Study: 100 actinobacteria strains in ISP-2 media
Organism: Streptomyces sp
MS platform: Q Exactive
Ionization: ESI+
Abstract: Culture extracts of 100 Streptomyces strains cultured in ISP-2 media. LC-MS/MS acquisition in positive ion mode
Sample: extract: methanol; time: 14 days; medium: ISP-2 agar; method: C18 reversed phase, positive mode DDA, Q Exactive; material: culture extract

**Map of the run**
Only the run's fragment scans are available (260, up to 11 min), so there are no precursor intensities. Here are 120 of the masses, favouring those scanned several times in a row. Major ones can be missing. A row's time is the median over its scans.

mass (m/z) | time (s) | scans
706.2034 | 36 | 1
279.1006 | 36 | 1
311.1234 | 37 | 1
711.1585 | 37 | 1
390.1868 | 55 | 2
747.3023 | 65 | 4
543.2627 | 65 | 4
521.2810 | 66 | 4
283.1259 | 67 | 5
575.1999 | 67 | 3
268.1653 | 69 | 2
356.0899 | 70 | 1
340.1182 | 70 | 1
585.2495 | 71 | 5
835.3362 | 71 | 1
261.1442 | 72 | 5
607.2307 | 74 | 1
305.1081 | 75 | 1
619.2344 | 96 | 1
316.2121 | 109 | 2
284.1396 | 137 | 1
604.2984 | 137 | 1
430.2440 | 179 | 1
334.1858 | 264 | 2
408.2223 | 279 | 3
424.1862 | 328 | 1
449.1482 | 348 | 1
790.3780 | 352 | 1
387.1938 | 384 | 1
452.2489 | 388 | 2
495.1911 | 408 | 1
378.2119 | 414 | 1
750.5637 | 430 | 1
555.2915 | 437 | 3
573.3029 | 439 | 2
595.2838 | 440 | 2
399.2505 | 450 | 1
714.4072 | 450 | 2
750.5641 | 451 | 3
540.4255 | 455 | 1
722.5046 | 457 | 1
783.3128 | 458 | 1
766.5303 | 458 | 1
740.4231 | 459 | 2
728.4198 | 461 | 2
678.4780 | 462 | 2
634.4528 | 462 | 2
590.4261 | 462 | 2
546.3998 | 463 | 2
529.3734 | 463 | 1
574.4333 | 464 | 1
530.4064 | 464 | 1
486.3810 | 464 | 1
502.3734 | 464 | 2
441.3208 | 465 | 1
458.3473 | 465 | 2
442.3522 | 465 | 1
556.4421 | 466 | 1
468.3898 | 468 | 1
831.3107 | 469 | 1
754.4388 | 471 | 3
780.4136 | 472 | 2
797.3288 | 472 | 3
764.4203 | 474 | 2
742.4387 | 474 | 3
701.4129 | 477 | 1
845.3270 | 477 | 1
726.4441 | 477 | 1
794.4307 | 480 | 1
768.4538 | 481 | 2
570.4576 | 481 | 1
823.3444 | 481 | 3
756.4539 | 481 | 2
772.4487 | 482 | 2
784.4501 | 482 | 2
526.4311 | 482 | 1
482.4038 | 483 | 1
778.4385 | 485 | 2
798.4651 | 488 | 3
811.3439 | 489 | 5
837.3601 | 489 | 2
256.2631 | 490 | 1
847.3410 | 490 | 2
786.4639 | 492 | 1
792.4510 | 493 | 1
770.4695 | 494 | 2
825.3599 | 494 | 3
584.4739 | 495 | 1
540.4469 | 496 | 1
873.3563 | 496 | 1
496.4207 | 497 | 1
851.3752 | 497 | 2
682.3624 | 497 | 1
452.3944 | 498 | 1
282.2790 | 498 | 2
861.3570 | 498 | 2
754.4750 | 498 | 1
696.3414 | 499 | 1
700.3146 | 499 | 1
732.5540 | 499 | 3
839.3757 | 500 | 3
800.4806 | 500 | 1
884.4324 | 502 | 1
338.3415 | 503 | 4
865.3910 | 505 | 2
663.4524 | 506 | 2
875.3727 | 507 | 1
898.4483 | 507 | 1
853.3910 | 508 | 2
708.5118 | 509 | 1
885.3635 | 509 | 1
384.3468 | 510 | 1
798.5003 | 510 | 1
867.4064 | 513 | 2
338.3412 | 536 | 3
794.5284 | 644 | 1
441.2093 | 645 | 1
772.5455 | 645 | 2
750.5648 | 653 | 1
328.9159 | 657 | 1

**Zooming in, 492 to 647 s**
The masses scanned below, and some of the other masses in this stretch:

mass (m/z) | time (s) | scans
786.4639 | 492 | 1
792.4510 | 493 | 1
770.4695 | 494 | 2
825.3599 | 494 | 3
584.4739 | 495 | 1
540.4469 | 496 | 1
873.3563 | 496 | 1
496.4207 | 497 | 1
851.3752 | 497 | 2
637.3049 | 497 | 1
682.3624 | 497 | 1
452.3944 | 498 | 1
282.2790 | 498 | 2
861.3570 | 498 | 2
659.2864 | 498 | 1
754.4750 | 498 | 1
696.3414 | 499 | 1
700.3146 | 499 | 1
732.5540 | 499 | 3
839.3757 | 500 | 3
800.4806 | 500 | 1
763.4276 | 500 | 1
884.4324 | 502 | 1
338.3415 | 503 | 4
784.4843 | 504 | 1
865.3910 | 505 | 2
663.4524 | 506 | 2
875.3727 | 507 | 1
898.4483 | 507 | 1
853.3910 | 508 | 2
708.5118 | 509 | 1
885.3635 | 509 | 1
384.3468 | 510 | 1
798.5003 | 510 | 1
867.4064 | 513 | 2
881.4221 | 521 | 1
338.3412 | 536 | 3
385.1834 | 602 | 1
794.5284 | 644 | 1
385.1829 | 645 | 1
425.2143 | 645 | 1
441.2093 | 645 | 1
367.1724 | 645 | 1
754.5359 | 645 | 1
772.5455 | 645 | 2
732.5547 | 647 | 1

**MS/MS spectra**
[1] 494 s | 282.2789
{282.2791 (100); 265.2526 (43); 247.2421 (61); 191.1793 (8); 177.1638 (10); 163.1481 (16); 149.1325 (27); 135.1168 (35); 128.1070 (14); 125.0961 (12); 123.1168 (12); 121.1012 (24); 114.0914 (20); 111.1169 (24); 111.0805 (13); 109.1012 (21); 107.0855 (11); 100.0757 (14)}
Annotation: A weak lead: FA 18:1 amide, C18H35NO, [M+H]+.
Fragment ions:
100.0757 C5H10NO+ (loss of C13H26)
107.0855 C8H11+
109.1012 C8H13+ (loss of C10H23NO)
111.0805 C7H11O+ (loss of C11H25N)
111.1169 C8H15+ (loss of C10H21NO)
114.0914 C6H12NO+ (loss of C12H24)
121.1012 C9H13+
123.1168 C9H15+ (loss of C9H21NO)
125.0961 C8H13O+ (loss of C10H23N)
128.1070 C7H14NO+ (loss of C11H22)
135.1168 C10H15+
149.1325 C11H17+
247.2421 C18H31+ (loss of H2O + NH3)
265.2526 C18H33O+ (loss of NH3)
282.2791 C18H36NO+ precursor

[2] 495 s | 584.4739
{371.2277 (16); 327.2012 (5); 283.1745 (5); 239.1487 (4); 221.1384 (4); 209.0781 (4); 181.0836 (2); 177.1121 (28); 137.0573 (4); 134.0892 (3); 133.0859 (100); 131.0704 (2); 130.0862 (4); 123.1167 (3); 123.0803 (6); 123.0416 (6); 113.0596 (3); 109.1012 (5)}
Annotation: Best ion formula, uncertain: C30H66NO9+. Class: Organooxygen compounds.
Chance of each structure for C30H62O9 [M+NH4]+:
CCCCCCCCCCCCCCOCCOCCOCCOCCOCCOCCOCCOCCO: 0.47
not listed: 0.53
Fragment ions:
109.1012 C8H13+
123.0803 C8H11O+
133.0859 C6H13O3+
177.1121 C8H17O4+
221.1384 C10H21O5+
239.1487 C10H23O6+
283.1745 C12H27O7+
327.2012 C14H31O8+
371.2277 C16H35O9+

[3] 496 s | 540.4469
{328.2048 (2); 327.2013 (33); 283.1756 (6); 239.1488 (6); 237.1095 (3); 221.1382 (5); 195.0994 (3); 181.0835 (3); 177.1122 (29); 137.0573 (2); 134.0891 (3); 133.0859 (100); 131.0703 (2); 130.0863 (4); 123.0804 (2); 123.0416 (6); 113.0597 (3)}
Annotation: Tentatively CCCCCCCCCCCCCCOCCOCCOCCOCCOCCOCCOCCO or a related isomer (C28H58O8, [M+NH4]+). Class: Organooxygen compounds.
Fragment ions:
239.1488 C10H23O6+
283.1756 C12H27O7+
327.2013 C14H31O8+

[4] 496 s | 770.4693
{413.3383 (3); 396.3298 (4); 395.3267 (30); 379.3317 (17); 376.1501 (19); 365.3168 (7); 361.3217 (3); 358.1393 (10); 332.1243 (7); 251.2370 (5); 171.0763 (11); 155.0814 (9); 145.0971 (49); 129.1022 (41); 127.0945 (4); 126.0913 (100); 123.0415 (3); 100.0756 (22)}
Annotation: Best ion formula, uncertain: C41H64N5O9+.
Fragment ions:
100.0756 C5H10NO+
126.0913 C7H12NO+
129.1022 C6H13N2O+
145.0971 C6H13N2O2+
155.0814 C7H11N2O2+
171.0763 C7H11N2O3+
251.2370 C17H31O+
332.1243 C16H18N3O5+
358.1393 C18H20N3O5+
365.3168 C22H41N2O2+
376.1501 C18H22N3O6+
379.3317 C23H43N2O2+
395.3267 C23H43N2O3+

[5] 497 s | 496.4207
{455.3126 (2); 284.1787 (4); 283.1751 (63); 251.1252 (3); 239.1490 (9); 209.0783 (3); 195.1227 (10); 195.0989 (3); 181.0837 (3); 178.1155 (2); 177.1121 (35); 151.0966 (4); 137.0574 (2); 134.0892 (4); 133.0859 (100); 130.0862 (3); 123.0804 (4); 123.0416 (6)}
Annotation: Tentatively 3,6,9,12,15,18-Hexaoxadotriacontan-1-ol, CCCCCCCCCCCCCCOCCOCCOCCOCCOCCOCCO or a related isomer (C26H54O7, [M+NH4]+).
Chance of each structure for C26H54O7 [M+NH4]+:
3,6,9,12,15,18-Hexaoxadotriacontan-1-ol, CCCCCCCCCCCCCCOCCOCCOCCOCCOCCOCCO: 0.43
CCCCCCCCCCCCC(C)OCCOCCOCCOCCOCCOCCO (in silico): 0.07
not listed: 0.50
Fragment ions:
151.0966 C6H15O4+
195.1227 C8H19O5+
239.1490 C10H23O6+
283.1751 C12H27O7+

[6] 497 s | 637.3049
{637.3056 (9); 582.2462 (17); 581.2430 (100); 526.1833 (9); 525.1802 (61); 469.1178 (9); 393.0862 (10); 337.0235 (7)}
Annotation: Best ion formula, uncertain: C33H51O8P2+.
Chance of each structure for C33H50O8P2 [M+H]+:
CC(C)(C)c1ccc(OP2(=O)OCC3(CO2)COP(=O)(Oc2ccc(C(C)(C)C)cc2C(C)(C)C)OC3)c(C(C)(C)C)c1: 0.47
not listed: 0.53
Fragment ions:
337.0235 C11H15O8P2+
393.0862 C15H23O8P2+
469.1178 C21H27O8P2+ (loss of C12H24)
525.1802 C25H35O8P2+ (loss of C8H16)
581.2430 C29H43O8P2+ (loss of C4H8)
637.3056 C33H51O8P2+ precursor

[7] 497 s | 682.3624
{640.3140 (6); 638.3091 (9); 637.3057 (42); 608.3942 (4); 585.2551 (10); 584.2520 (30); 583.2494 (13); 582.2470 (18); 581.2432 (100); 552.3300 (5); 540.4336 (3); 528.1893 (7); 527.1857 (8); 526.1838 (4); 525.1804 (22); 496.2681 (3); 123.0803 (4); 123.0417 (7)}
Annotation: Ranked ion formulas (unconfirmed): C35H56NO10S+ 0.08. Mass differences fit C2H7N to 637.3057.

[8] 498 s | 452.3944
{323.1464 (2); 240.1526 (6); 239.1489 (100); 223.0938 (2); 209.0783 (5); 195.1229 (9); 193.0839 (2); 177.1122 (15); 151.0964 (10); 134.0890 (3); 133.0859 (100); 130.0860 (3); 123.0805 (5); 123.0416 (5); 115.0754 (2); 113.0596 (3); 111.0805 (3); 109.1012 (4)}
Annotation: Ion C24H54NO6+, likely [M+NH4]+ of C24H50O6; structure open. Class: Organooxygen compounds.
Fragment ions:
123.0805 C8H11O+
151.0964 C6H15O4+
195.1229 C8H19O5+
239.1489 C10H23O6+

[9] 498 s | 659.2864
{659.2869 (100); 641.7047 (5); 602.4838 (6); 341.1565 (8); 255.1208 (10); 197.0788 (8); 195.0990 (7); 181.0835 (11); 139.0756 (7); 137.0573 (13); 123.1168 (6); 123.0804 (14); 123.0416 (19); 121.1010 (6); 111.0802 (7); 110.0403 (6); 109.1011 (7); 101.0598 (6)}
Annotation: Small ions: 123.1168 C9H15+, 121.1010 C9H13+, 109.1011 C8H13+, 101.0598 C5H9O2+.

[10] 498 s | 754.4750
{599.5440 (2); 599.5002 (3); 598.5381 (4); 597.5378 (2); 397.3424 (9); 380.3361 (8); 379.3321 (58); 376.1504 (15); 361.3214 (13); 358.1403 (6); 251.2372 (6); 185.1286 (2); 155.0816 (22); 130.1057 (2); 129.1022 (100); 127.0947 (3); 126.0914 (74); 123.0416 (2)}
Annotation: Best ion formula, uncertain: C41H64N5O8+.
Fragment ions:
126.0914 C7H12NO+
129.1022 C6H13N2O+
155.0816 C7H11N2O2+
251.2372 C17H31O+
358.1403 C18H20N3O5+
361.3214 C23H41N2O+
376.1504 C18H22N3O6+
379.3321 C23H43N2O2+
397.3424 C23H45N2O3+

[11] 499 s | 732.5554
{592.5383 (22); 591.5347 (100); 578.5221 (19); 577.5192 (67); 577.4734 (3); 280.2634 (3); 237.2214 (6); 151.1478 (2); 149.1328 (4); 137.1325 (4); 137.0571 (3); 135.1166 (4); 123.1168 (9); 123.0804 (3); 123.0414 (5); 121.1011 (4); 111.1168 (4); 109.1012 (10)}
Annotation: Lipid: PE 35:1 (C40H78NO8P, [M+H]+).
Fragment ions:
109.1012 C8H13+
121.1011 C9H13+
123.1168 C9H15+
137.1325 C10H17+
237.2214 C16H29O+
577.5192 C37H69O4+ (loss of C3H10NO4P)
591.5347 C38H71O4+ (loss of C2H8NO4P)

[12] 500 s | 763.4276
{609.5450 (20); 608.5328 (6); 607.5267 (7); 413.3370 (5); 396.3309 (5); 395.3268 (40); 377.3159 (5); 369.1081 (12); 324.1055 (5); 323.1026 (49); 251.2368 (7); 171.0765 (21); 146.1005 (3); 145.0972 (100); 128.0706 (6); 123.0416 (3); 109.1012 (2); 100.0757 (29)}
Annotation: Small ions: 171.0765 C7H11N2O3+, 145.0972 C6H13N2O2+, 100.0757 C5H10NO+.

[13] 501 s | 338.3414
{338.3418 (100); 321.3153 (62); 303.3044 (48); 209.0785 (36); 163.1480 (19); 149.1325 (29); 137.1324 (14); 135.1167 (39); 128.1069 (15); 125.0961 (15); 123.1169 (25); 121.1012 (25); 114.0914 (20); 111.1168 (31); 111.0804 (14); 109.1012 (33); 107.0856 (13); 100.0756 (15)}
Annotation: [M+H]+ of C22H43NO. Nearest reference: FA 22:1 amide; the fit is partial. The chain is known only by its carbons and double bonds.
Fragment ions:
100.0756 C5H10NO+
107.0856 C8H11+
109.1012 C8H13+
111.1168 C8H15+
114.0914 C6H12NO+
121.1012 C9H13+
123.1169 C9H15+
125.0961 C8H13O+
128.1069 C7H14NO+
135.1167 C10H15+
137.1324 C10H17+
149.1325 C11H17+
163.1480 C12H19+
303.3044 C22H39+ (loss of H2O + NH3)
321.3153 C22H41O+ (loss of NH3)
338.3418 C22H44NO+ precursor

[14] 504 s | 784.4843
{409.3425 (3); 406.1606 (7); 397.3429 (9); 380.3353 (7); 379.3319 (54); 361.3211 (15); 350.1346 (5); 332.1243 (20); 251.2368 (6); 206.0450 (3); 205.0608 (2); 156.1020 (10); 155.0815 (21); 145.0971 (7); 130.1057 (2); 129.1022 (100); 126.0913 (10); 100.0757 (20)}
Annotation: Best ion formula, uncertain: C42H66N5O9+. Class: Carboxylic acids and derivatives.
Fragment ions:
100.0757 C5H10NO+
126.0913 C7H12NO+
129.1022 C6H13N2O+
145.0971 C6H13N2O2+
155.0815 C7H11N2O2+
156.1020 C8H14NO2+
251.2368 C17H31O+
332.1243 C16H18N3O5+
350.1346 C16H20N3O6+
361.3211 C23H41N2O+
379.3319 C23H43N2O2+
397.3429 C23H45N2O3+

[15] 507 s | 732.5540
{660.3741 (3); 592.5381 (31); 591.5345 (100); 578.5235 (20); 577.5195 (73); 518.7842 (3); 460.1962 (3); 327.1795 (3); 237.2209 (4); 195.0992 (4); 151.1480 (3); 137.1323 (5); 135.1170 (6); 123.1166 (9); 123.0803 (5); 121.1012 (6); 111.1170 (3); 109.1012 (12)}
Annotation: Level 3: PE 35:1 | C40H78NO8P | [M+H]+.
Fragment ions:
109.1012 C8H13+
121.1012 C9H13+
123.0803 C8H11O+
123.1166 C9H15+
135.1170 C10H15+
137.1323 C10H17+
237.2209 C16H29O+
577.5195 C37H69O4+ (loss of C3H10NO4P)
591.5345 C38H71O4+ (loss of C2H8NO4P)

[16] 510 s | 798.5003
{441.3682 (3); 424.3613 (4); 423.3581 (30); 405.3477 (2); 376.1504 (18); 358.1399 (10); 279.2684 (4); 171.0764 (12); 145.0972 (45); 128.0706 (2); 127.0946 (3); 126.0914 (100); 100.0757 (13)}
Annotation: Ion C43H68N5O9+, likely [M+H]+ of C43H67N5O9; structure open.
Fragment ions:
100.0757 C5H10NO+
126.0914 C7H12NO+
145.0972 C6H13N2O2+
171.0764 C7H11N2O3+
358.1399 C18H20N3O5+
376.1504 C18H22N3O6+
423.3581 C25H47N2O3+

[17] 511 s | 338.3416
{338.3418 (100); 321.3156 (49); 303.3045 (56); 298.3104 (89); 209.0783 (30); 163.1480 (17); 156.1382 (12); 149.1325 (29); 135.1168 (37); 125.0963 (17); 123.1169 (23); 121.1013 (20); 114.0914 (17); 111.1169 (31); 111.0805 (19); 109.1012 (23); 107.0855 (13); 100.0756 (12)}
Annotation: Composition C22H44NO+; not identified further.
Fragment ions:
100.0756 C5H10NO+
107.0855 C8H11+
109.1012 C8H13+
111.0805 C7H11O+
111.1169 C8H15+
114.0914 C6H12NO+
121.1013 C9H13+
123.1169 C9H15+
125.0963 C8H13O+
135.1168 C10H15+
149.1325 C11H17+
156.1382 C9H18NO+ (loss of C13H26)
163.1480 C12H19+
298.3104 C19H40NO+ (loss of C3H4)
303.3045 C22H39+ (loss of H2O + NH3)
321.3156 C22H41O+ (loss of NH3)
338.3418 C22H44NO+ precursor

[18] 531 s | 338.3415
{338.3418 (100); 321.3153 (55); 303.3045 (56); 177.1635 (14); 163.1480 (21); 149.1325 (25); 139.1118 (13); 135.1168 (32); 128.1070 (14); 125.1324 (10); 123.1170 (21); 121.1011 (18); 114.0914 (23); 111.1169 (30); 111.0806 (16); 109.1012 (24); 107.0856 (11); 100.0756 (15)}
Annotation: Level 3: C22H43NO | [M+H]+ | FA 22:1 amide or isomer. The chain is known only by its carbons and double bonds.
Fragment ions:
109.1012 C8H13+
111.1169 C8H15+
114.0914 C6H12NO+
121.1011 C9H13+
123.1170 C9H15+
125.1324 C9H17+
128.1070 C7H14NO+
135.1168 C10H15+
139.1118 C9H15O+ (loss of C13H29N)
149.1325 C11H17+
163.1480 C12H19+
177.1635 C13H21+
303.3045 C22H39+ (loss of H2O + NH3)
321.3153 C22H41O+ (loss of NH3)
338.3418 C22H44NO+ precursor

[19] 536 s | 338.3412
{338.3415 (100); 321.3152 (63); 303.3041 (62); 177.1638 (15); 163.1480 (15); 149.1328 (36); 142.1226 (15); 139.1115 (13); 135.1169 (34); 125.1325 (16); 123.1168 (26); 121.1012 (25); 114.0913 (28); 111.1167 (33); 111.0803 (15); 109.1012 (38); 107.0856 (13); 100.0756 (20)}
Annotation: [M+H]+ of C22H43NO. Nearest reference: FA 22:1 amide; the fit is partial. Belongs to fatty acid amide.
Fragment ions:
100.0756 C5H10NO+
107.0856 C8H11+
109.1012 C8H13+
111.0803 C7H11O+
111.1167 C8H15+
114.0913 C6H12NO+
121.1012 C9H13+
123.1168 C9H15+
125.1325 C9H17+
135.1169 C10H15+
139.1115 C9H15O+ (loss of C13H29N)
142.1226 C8H16NO+ (loss of C14H28)
149.1328 C11H17+
163.1480 C12H19+
177.1638 C13H21+
303.3041 C22H39+ (loss of H2O + NH3)
321.3152 C22H41O+ (loss of NH3)
338.3415 C22H44NO+ precursor

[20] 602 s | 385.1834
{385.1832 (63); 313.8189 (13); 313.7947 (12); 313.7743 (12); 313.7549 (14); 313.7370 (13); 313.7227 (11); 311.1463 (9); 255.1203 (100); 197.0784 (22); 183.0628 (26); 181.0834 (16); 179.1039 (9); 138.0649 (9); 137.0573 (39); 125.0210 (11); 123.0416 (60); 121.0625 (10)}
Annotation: Best ion formula, uncertain: C17H30NaO8+.
Fragment ions:
121.0625 C6H10NaO+
123.0416 C5H8NaO2+
125.0210 C4H6NaO3+
137.0573 C6H10NaO2+
179.1039 C9H16NaO2+
181.0834 C8H14NaO3+
183.0628 C7H12NaO4+
197.0784 C8H14NaO4+ (loss of C9H16O4)
255.1203 C11H20NaO5+ (loss of C6H10O3)
311.1463 C14H24NaO6+ (loss of C3H6O2)
385.1832 C17H30NaO8+ precursor

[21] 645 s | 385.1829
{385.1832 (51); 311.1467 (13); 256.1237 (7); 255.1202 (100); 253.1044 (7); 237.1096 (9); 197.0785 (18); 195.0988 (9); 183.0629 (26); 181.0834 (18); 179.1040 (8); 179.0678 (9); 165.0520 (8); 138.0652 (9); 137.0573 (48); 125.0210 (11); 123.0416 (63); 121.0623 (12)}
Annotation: Best ion formula, uncertain: C17H30NaO8+.
Fragment ions:
121.0623 C6H10NaO+
123.0416 C5H8NaO2+
125.0210 C4H6NaO3+
137.0573 C6H10NaO2+
165.0520 C7H10NaO3+
179.0678 C8H12NaO3+
179.1040 C9H16NaO2+
181.0834 C8H14NaO3+
183.0629 C7H12NaO4+
195.0988 C9H16NaO3+ (loss of C8H14O5)
197.0785 C8H14NaO4+ (loss of C9H16O4)
237.1096 C11H18NaO4+ (loss of C6H12O4)
253.1044 C11H18NaO5+ (loss of C6H12O3)
255.1202 C11H20NaO5+ (loss of C6H10O3)
311.1467 C14H24NaO6+ (loss of C3H6O2)
385.1832 C17H30NaO8+ precursor

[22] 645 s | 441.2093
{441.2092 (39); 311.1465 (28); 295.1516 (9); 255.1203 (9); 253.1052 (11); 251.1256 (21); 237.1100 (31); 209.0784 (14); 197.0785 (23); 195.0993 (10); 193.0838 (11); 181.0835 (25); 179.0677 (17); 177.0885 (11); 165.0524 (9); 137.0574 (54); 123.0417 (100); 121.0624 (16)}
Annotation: Ion C20H34NaO9+, likely [M+Na]+ of C20H34O9; structure open.
Fragment ions:
121.0624 C6H10NaO+
123.0417 C5H8NaO2+
137.0574 C6H10NaO2+
165.0524 C7H10NaO3+
177.0885 C9H14NaO2+
179.0677 C8H12NaO3+
181.0835 C8H14NaO3+
193.0838 C9H14NaO3+
195.0993 C9H16NaO3+
197.0785 C8H14NaO4+
209.0784 C9H14NaO4+
237.1100 C11H18NaO4+
251.1256 C12H20NaO4+ (loss of C8H14O5)
253.1052 C11H18NaO5+ (loss of C9H16O4)
255.1203 C11H20NaO5+ (loss of C9H14O4)
295.1516 C14H24NaO5+ (loss of C6H10O4)
311.1465 C14H24NaO6+ (loss of C6H10O3)
441.2092 C20H34NaO9+ precursor

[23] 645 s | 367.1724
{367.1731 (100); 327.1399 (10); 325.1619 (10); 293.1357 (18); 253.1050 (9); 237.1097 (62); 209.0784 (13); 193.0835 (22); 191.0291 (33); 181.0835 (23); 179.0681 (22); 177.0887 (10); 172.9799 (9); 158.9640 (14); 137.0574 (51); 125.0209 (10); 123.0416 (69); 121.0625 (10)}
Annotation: Ion C17H28NaO7+, likely [M+Na]+ of C17H28O7; structure open.
Fragment ions:
121.0625 C6H10NaO+
123.0416 C5H8NaO2+
125.0209 C4H6NaO3+
137.0574 C6H10NaO2+
177.0887 C9H14NaO2+ (loss of C8H14O5)
179.0681 C8H12NaO3+ (loss of C9H16O4)
181.0835 C8H14NaO3+ (loss of C9H14O4)
193.0835 C9H14NaO3+ (loss of C8H14O4)
209.0784 C9H14NaO4+ (loss of C8H14O3)
237.1097 C11H18NaO4+ (loss of C6H10O3)
253.1050 C11H18NaO5+ (loss of C6H10O2)
293.1357 C14H22NaO5+ (loss of C3H6O2)
325.1619 C15H26NaO6+ (loss of C2H2O)
327.1399 C14H24NaO7+ (loss of C3H4)
367.1731 C17H28NaO7+ precursor

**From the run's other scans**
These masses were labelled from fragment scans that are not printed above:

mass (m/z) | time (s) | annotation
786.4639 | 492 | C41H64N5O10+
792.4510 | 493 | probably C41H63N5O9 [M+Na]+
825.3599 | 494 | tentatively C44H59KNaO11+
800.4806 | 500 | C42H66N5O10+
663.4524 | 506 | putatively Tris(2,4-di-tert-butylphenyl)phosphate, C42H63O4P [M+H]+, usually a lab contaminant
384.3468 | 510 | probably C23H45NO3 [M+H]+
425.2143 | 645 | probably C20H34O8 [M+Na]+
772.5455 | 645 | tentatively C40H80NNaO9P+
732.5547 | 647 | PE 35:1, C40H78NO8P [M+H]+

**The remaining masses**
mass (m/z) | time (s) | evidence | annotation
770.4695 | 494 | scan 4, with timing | probably [M+H]+ of the molecule that gives 792.4510 (C41H63N5O9)
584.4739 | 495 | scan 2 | tentatively C30H66NO9+
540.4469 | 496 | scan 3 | tentatively CCCCCCCCCCCCCCOCCOCCOCCOCCOCCOCCOCCO or an isomer, C28H58O8 [M+NH4]+, usually a lab contaminant
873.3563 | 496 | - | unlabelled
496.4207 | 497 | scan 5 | tentatively 3,6,9,12,15,18-Hexaoxadotriacontan-1-ol or an isomer, C26H54O7 [M+NH4]+, usually a lab contaminant
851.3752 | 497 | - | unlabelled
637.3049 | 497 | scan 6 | tentatively C33H51O8P2+
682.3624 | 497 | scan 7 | unlabelled
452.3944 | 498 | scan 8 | probably C24H50O6 [M+NH4]+
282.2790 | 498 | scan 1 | tentatively FA 18:1 amide, C18H35NO [M+H]+, usually a lab contaminant
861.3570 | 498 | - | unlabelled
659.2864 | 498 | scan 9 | unlabelled
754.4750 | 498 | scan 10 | tentatively C41H64N5O8+
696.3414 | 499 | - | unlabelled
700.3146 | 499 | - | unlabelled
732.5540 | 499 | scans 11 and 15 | PE 35:1, C40H78NO8P [M+H]+
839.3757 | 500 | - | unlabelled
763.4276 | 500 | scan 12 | unlabelled
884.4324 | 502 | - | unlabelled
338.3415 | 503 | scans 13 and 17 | tentatively FA 22:1 amide or an isomer, C22H43NO [M+H]+, usually a lab contaminant
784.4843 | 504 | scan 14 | tentatively C42H66N5O9+
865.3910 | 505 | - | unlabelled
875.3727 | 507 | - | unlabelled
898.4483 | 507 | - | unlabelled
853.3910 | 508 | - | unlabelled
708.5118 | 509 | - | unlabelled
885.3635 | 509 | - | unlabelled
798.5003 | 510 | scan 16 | probably C43H67N5O9 [M+H]+
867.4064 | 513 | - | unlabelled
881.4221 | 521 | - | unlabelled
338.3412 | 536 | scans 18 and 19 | tentatively FA 22:1 amide or an isomer, C22H43NO [M+H]+, usually a lab contaminant
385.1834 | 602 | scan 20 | tentatively C17H30NaO8+
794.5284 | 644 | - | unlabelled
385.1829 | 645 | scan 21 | tentatively C17H30NaO8+
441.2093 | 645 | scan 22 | probably C20H34O9 [M+Na]+
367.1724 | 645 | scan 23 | probably C17H28O7 [M+Na]+
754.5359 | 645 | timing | probably [M+Na]+ of the molecule that gives 732.5547 (PE 35:1)

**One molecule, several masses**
- At 493 s, 2 masses probably come from one molecule, C41H63N5O9: 792.4510 [M+Na]+ and 770.4695 [M+H]+.
- At 647 s, 2 masses probably come from one molecule, PE 35:1 (C40H78NO8P): 732.5547 [M+H]+ and 754.5359 [M+Na]+.